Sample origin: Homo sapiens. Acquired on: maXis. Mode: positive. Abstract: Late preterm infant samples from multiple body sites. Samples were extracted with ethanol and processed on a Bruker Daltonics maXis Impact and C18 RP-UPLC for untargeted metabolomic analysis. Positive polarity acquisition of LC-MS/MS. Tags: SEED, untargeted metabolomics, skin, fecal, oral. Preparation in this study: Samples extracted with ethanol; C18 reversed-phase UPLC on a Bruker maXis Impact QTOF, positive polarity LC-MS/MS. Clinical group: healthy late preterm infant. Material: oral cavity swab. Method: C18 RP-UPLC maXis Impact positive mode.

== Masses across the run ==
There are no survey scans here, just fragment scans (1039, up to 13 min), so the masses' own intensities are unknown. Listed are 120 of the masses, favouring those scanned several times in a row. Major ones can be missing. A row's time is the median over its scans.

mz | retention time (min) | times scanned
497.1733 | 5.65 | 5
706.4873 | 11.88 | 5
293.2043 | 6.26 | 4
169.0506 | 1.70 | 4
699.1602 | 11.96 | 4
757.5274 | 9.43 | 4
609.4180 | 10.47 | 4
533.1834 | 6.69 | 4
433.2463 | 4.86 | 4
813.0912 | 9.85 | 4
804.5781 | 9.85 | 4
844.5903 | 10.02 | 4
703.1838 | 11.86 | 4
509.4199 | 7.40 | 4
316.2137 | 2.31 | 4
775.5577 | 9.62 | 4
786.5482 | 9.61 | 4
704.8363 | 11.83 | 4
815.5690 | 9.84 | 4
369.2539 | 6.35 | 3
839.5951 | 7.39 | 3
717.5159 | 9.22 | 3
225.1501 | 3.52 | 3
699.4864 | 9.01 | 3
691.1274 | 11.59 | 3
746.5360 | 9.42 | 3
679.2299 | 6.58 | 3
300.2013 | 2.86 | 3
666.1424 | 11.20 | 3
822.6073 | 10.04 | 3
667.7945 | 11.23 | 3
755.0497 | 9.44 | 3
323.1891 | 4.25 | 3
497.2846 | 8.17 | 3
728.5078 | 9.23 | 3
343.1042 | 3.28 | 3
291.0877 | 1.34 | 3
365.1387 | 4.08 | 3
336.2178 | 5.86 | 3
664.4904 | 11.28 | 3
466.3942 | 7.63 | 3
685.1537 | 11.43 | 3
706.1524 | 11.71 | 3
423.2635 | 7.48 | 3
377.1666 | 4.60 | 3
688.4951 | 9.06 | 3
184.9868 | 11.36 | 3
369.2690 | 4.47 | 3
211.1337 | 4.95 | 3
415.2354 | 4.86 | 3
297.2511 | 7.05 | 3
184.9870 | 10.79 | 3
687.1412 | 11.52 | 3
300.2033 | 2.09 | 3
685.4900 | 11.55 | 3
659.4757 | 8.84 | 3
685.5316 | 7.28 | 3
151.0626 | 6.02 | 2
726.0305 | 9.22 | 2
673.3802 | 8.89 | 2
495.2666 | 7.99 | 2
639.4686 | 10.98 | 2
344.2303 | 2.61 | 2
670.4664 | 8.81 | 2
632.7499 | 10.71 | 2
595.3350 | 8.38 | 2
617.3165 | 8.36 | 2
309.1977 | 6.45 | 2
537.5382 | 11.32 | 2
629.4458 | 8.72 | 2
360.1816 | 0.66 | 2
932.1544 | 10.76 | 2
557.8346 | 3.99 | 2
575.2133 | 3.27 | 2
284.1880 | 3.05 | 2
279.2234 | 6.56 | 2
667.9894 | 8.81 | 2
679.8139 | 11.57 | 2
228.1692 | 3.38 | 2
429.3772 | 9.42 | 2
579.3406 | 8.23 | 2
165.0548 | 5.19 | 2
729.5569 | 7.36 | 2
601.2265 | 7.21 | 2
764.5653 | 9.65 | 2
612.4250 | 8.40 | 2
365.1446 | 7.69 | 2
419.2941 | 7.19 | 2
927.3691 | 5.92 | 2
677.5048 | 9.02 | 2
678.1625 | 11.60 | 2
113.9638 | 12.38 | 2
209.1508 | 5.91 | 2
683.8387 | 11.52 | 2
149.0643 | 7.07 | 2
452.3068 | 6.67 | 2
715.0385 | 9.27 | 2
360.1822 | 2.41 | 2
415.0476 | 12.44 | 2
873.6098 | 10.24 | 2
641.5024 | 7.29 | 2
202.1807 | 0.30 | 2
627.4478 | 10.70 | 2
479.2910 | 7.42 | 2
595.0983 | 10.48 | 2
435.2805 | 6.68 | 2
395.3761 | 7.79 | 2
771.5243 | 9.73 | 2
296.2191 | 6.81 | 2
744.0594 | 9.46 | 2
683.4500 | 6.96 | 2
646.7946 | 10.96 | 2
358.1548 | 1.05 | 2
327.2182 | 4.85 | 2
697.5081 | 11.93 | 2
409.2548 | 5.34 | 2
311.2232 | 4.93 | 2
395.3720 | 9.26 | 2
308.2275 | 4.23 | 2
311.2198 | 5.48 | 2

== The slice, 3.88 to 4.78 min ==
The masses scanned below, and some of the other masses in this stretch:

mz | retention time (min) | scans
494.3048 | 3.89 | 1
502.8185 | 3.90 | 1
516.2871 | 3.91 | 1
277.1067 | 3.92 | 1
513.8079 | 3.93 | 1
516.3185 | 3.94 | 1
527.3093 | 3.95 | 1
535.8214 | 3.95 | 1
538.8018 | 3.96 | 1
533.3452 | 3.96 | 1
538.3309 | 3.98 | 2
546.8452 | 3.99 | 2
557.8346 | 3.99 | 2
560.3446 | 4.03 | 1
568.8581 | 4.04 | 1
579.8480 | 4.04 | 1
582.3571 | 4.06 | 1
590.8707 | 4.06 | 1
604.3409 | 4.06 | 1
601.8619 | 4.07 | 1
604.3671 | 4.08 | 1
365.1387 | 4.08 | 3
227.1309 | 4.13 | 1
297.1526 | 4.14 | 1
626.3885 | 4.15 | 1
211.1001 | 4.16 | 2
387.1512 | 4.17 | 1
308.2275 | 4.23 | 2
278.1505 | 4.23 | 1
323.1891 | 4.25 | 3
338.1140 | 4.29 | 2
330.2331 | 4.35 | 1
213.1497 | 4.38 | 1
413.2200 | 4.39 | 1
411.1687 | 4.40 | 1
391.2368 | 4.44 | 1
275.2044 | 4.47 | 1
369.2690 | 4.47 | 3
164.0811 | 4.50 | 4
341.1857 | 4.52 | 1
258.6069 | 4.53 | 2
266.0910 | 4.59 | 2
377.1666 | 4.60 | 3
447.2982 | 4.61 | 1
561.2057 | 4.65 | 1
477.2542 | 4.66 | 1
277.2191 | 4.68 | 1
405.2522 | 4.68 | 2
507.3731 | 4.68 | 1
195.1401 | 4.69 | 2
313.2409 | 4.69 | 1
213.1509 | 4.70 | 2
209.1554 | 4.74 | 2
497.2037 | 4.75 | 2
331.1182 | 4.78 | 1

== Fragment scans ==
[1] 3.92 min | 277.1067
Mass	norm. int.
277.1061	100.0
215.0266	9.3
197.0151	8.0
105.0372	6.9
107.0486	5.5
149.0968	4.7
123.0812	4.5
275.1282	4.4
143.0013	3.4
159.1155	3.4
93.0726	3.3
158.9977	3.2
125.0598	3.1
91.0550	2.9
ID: Ion formula probably C13H18NaO5+. This scan alone may not settle the call.
Peak formulas, by exact mass: m/z 91.0550 C7H7+; m/z 123.0812 C8H11O+; m/z 149.0968 C10H13O+; m/z 277.1061 C13H18NaO5+ precursor

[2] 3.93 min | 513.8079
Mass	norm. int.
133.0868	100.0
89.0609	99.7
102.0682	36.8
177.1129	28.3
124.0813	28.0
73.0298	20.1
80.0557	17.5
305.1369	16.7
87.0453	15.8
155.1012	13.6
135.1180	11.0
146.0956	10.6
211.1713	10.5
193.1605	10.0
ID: Low-mass fragments fit 89.0609 C4H9O2+, 87.0453 C4H7O2+, 73.0298 C3H5O2+. Possible markers: 89.0609 (polyethylene glycol unit).

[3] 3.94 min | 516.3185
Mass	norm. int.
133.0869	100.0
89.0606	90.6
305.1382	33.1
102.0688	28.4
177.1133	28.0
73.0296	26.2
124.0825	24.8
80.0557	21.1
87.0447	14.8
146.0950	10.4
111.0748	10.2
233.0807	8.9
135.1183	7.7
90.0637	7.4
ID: Ion formula probably C26H46NO9+. This scan alone may not settle the call.
Peak formulas, by exact mass: m/z 73.0296 C3H5O2+; m/z 87.0447 C4H7O2+; m/z 89.0606 C4H9O2+; m/z 133.0869 C6H13O3+; m/z 135.1183 C10H15+; m/z 177.1133 C8H17O4+; m/z 233.0807 C13H13O4+

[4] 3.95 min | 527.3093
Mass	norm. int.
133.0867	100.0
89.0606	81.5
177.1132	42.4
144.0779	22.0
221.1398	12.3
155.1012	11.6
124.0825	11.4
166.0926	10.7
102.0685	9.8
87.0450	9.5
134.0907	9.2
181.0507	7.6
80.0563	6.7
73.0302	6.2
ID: Ion formula probably C24H47O12+. This scan alone may not settle the call.
Structure candidates for C24H46O12 [M+H]+, most likely first: C#COCCOCCOCCOCCOCCOCCOCCOCCOCCOCCOCCO: 0.07; C=C(C)C(=O)OCCOCCOCCOCCOCCOCCOCCOCCOCCOCCO: 0.04; none of these: 0.89
Peak formulas, by exact mass: m/z 73.0302 C3H5O2+; m/z 87.0450 C4H7O2+; m/z 89.0606 C4H9O2+; m/z 133.0867 C6H13O3+; m/z 177.1132 C8H17O4+; m/z 181.0507 C9H9O4+; m/z 221.1398 C10H21O5+

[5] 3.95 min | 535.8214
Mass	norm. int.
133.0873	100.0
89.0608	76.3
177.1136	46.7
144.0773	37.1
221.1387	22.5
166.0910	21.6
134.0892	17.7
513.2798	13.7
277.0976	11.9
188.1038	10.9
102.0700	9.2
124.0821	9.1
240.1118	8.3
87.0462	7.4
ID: Low-mass fragments fit 89.0608 C4H9O2+, 87.0462 C4H7O2+. Possible markers: 89.0608 (polyethylene glycol unit).

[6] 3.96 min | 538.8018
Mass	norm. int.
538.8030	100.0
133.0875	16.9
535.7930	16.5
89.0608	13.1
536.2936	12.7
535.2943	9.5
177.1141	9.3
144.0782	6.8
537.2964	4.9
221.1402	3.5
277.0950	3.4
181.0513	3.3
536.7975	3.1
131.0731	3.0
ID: Low-mass fragments fit 89.0608 C4H9O2+. Possible markers: 89.0608 (polyethylene glycol unit).

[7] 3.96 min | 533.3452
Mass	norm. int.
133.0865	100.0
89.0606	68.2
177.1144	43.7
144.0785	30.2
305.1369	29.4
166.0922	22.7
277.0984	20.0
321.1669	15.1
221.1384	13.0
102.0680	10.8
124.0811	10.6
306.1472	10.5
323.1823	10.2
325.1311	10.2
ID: Low-mass fragments fit 89.0606 C4H9O2+. Possible markers: 89.0606 (polyethylene glycol unit).

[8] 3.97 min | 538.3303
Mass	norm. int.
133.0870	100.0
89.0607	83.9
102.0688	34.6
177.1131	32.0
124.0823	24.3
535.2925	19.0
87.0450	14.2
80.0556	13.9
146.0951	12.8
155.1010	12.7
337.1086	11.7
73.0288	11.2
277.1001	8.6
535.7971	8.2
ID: Low-mass fragments fit 89.0607 C4H9O2+, 87.0450 C4H7O2+, 73.0288 C3H5O2+. Possible markers: 89.0607 (polyethylene glycol unit).

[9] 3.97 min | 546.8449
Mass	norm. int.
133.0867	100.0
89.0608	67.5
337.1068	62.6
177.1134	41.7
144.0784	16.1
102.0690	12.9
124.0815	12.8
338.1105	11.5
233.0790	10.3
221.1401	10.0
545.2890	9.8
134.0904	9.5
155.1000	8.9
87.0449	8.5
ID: Low-mass fragments fit 89.0608 C4H9O2+, 87.0449 C4H7O2+. Possible markers: 89.0608 (polyethylene glycol unit).

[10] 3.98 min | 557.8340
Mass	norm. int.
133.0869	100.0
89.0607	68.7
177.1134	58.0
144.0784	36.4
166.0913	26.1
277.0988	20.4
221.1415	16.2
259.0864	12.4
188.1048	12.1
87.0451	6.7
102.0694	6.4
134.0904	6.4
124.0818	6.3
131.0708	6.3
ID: Low-mass fragments fit 89.0607 C4H9O2+, 87.0451 C4H7O2+. Possible markers: 89.0607 (polyethylene glycol unit).

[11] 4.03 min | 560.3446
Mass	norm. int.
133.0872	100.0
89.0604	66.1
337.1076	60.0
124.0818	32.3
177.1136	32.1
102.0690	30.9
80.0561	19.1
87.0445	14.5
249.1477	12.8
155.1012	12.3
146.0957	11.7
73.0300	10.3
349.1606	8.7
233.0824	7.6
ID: Low-mass fragments fit 89.0604 C4H9O2+, 87.0445 C4H7O2+, 73.0300 C3H5O2+. Possible markers: 89.0604 (polyethylene glycol unit).

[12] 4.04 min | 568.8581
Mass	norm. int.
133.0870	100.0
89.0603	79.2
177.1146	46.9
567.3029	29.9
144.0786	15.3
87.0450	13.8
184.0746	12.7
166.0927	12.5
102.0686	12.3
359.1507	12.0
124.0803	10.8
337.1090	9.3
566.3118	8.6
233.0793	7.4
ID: Low-mass fragments fit 89.0603 C4H9O2+, 87.0450 C4H7O2+. Possible markers: 89.0603 (polyethylene glycol unit).

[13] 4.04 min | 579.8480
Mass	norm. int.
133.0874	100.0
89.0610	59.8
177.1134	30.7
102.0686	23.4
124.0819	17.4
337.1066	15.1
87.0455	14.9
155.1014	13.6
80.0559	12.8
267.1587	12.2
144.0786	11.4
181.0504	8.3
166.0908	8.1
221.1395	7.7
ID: Low-mass fragments fit 89.0610 C4H9O2+, 87.0455 C4H7O2+. Possible markers: 89.0610 (polyethylene glycol unit).

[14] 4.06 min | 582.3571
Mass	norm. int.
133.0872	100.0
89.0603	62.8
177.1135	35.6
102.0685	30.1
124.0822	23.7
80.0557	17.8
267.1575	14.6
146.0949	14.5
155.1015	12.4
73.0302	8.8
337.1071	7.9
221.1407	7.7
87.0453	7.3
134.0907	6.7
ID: Ion formula probably C38H48NO4+. This ion alone may not settle the call.
Peak formulas, by exact mass: m/z 73.0302 C3H5O2+; m/z 87.0453 C4H7O2+; m/z 267.1575 C15H23O4+

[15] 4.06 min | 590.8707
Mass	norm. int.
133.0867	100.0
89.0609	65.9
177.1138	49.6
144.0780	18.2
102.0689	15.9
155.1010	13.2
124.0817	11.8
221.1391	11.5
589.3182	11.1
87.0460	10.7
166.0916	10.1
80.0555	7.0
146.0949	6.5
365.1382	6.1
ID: Low-mass fragments fit 89.0609 C4H9O2+, 87.0460 C4H7O2+. Possible markers: 89.0609 (polyethylene glycol unit).

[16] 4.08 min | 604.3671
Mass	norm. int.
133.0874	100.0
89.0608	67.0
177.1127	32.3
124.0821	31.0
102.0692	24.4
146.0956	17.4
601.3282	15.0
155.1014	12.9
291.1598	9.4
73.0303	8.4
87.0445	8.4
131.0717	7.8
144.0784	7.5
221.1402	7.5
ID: Low-mass fragments fit 89.0608 C4H9O2+, 87.0445 C4H7O2+, 73.0303 C3H5O2+. Possible markers: 89.0608 (polyethylene glycol unit).

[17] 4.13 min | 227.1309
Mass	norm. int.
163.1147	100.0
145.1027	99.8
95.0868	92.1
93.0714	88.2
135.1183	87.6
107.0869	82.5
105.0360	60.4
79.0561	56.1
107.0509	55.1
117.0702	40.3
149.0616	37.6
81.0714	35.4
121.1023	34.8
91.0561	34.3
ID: C12H19O4+; most likely C12H18O4 as [M+H]+. No structure assigned. This scan alone may not settle the call.
Peak formulas, by exact mass: m/z 79.0561 C6H7+; m/z 81.0714 C6H9+; m/z 91.0561 C7H7+; m/z 93.0714 C7H9+; m/z 95.0868 C7H11+; m/z 105.0360 C7H5O+; m/z 107.0509 C7H7O+; m/z 107.0869 C8H11+; m/z 117.0702 C9H9+; m/z 121.1023 C9H13+; m/z 135.1183 C10H15+ (loss of C2H4O4); m/z 145.1027 C11H13+; m/z 149.0616 C9H9O2+

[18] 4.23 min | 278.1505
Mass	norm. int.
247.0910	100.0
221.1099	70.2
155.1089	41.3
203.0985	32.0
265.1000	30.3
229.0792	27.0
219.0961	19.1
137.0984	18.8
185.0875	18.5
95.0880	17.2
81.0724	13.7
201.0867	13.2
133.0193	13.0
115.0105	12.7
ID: Ion formula probably C17H21NNaO+. This ion alone may not settle the call. Much of the strong signal is not assigned to this ion.

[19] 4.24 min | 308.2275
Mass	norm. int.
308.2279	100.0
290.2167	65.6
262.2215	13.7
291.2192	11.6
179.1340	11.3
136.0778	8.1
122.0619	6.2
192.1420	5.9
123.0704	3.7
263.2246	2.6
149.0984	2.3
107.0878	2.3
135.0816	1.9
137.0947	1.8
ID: Precursor loses H2O to 290.2167, CH2O2 to 262.2215.

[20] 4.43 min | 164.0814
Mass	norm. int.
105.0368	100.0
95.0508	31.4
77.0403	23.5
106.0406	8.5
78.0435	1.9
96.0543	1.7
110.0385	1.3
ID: Ion formula probably C8H10N3O+. Much of the strong signal is not assigned to this ion.

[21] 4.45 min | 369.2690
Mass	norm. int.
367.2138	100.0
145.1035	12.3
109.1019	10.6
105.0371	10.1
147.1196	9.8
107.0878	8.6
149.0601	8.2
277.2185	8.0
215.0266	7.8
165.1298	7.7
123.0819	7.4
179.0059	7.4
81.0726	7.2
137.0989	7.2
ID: Low-mass fragments fit 107.0878 C8H11+.

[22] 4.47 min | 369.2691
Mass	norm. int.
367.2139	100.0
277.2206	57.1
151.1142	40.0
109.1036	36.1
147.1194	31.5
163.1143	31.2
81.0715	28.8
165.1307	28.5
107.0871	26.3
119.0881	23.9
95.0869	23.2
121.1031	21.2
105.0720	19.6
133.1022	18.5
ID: C21H37O5+; most likely C21H36O5 as [M+H]+. No structure assigned.
Peak formulas, by exact mass: m/z 81.0715 C6H9+; m/z 95.0869 C7H11+; m/z 105.0720 C8H9+; m/z 107.0871 C8H11+; m/z 109.1036 C8H13+; m/z 119.0881 C9H11+; m/z 121.1031 C9H13+; m/z 133.1022 C10H13+; m/z 147.1194 C11H15+; m/z 151.1142 C10H15O+; m/z 163.1143 C11H15O+; m/z 277.2206 C18H29O2+ (loss of C3H8O3)

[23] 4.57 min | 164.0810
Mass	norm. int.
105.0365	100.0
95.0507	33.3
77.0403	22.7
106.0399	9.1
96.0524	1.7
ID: Ion formula probably C10H11O2+. The selected precursor is its M+1 isotope peak.

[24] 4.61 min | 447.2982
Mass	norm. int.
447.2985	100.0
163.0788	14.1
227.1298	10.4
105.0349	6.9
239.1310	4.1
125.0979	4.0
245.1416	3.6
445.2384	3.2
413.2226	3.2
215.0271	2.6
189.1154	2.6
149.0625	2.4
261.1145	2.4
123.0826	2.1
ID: Unassigned.

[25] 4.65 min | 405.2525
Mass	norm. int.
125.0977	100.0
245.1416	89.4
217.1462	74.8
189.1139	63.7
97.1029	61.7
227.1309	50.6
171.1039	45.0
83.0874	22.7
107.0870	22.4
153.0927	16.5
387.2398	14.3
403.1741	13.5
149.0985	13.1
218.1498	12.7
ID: Ion formula probably C20H37O8+.
Peak formulas, by exact mass: m/z 83.0874 C6H11+; m/z 97.1029 C7H13+; m/z 107.0870 C8H11+; m/z 125.0977 C8H13O+; m/z 149.0985 C10H13O+; m/z 153.0927 C9H13O2+; m/z 171.1039 C9H15O3+; m/z 189.1139 C9H17O4+; m/z 217.1462 C11H21O4+; m/z 227.1309 C12H19O4+; m/z 245.1416 C12H21O5+; m/z 387.2398 C20H35O7+ (loss of H2O)

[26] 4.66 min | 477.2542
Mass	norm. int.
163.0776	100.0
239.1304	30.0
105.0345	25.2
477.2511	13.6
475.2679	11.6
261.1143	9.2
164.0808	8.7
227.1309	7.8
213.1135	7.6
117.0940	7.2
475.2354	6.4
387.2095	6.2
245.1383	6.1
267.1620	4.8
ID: Ion formula probably C26H37O8+. This scan alone may not settle the call.
Structure candidates for C13H18O4 [2M+H]+, most likely first: 1-(2-hydroxypropoxy)propan-2-yl benzoate, CC(O)COCC(C)OC(=O)c1ccccc1: 0.24; 3-(3-hydroxypropoxy)propyl benzoate, O=C(OCCCOCCCO)c1ccccc1: 0.09; 1-(1-hydroxypropan-2-yloxy)propan-2-yl benzoate, CC(CO)OCC(C)OC(=O)c1ccccc1: 0.06; 2-(2-hydroxypropoxy)propyl benzoate, CC(O)COC(C)COC(=O)c1ccccc1: 0.05; none of these: 0.56
Peak formulas, by exact mass: m/z 105.0345 C7H5O+; m/z 163.0776 C10H11O2+; m/z 213.1135 C11H17O4+; m/z 227.1309 C12H19O4+; m/z 239.1304 C13H19O4+; m/z 245.1383 C12H21O5+; m/z 261.1143 C15H17O4+; m/z 267.1620 C15H23O4+; m/z 477.2511 C26H37O8+ precursor

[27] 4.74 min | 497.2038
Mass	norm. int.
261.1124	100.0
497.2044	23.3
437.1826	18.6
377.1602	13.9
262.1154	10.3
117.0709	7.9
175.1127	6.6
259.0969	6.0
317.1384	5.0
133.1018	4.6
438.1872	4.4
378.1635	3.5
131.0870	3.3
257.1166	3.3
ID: Ion formula probably C22H34NaO11+. This scan alone may not settle the call.
Peak formulas, by exact mass: m/z 117.0709 C9H9+; m/z 133.1018 C10H13+; m/z 175.1127 C12H15O+; m/z 317.1384 C16H22NaO5+; m/z 497.2044 C22H34NaO11+ precursor

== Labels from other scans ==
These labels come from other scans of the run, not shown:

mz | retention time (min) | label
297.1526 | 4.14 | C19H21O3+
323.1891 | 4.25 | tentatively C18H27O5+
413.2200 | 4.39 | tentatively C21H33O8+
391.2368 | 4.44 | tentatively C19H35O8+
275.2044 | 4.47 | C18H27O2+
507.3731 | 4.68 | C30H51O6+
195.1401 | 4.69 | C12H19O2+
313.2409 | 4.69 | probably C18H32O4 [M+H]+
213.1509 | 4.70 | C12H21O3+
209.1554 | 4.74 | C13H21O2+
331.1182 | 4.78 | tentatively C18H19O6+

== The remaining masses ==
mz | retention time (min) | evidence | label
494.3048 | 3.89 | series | likely an ethoxylated polymer, in a series 44.026 Da apart in neutral mass
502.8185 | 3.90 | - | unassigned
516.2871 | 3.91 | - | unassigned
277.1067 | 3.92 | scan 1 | tentatively C13H18NaO5+
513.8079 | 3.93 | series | likely an ethoxylated polymer, in a series 44.026 Da apart in neutral mass
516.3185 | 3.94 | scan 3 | tentatively C26H46NO9+, in a PEG-type series, so probably a contaminant
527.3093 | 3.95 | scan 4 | tentatively C24H47O12+
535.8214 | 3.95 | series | likely an ethoxylated polymer, in a series 44.026 Da apart in neutral mass
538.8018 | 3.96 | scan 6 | unassigned
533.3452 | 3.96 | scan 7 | unassigned
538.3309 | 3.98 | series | likely an ethoxylated polymer, in a series 44.026 Da apart in neutral mass
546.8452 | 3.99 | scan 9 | unassigned
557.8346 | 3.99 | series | likely an ethoxylated polymer, in a series 44.026 Da apart in neutral mass
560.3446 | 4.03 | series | likely an ethoxylated polymer, in a series 44.026 Da apart in neutral mass
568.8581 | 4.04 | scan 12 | unassigned
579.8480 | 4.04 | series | likely an ethoxylated polymer, in a series 44.026 Da apart in neutral mass
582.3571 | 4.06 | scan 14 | tentatively C38H48NO4+, in a PEG-type series, so probably a contaminant
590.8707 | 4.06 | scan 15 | unassigned
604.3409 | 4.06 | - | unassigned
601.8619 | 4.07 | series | likely an ethoxylated polymer, in a series 44.026 Da apart in neutral mass
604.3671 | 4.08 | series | likely an ethoxylated polymer, in a series 44.026 Da apart in neutral mass
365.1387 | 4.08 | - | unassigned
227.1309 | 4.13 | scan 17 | probably C12H18O4 [M+H]+
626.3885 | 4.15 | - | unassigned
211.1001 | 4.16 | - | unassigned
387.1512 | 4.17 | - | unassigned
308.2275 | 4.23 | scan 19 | unassigned
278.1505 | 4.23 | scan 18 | tentatively C17H21NNaO+ (the spectrum may be mixed)
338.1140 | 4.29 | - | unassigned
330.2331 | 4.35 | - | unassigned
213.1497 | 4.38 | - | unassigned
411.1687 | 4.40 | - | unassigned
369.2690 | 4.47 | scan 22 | probably C21H36O5 [M+H]+
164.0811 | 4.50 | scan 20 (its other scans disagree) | tentatively C8H10N3O+ (the spectrum may be mixed)
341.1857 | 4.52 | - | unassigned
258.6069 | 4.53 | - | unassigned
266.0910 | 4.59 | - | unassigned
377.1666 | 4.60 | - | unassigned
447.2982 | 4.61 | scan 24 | unassigned
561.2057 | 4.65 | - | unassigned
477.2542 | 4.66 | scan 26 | tentatively C26H37O8+
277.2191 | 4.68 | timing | probably [M+H-2H2O]+ of the molecule that gives 313.2409 (C18H32O4)
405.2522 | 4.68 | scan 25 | tentatively C20H37O8+
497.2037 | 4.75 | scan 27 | tentatively C22H34NaO11+

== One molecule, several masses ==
- At 4.69 min, 2 masses probably come from one molecule, C18H32O4: 313.2409 [M+H]+ and 277.2191 [M+H-2H2O]+.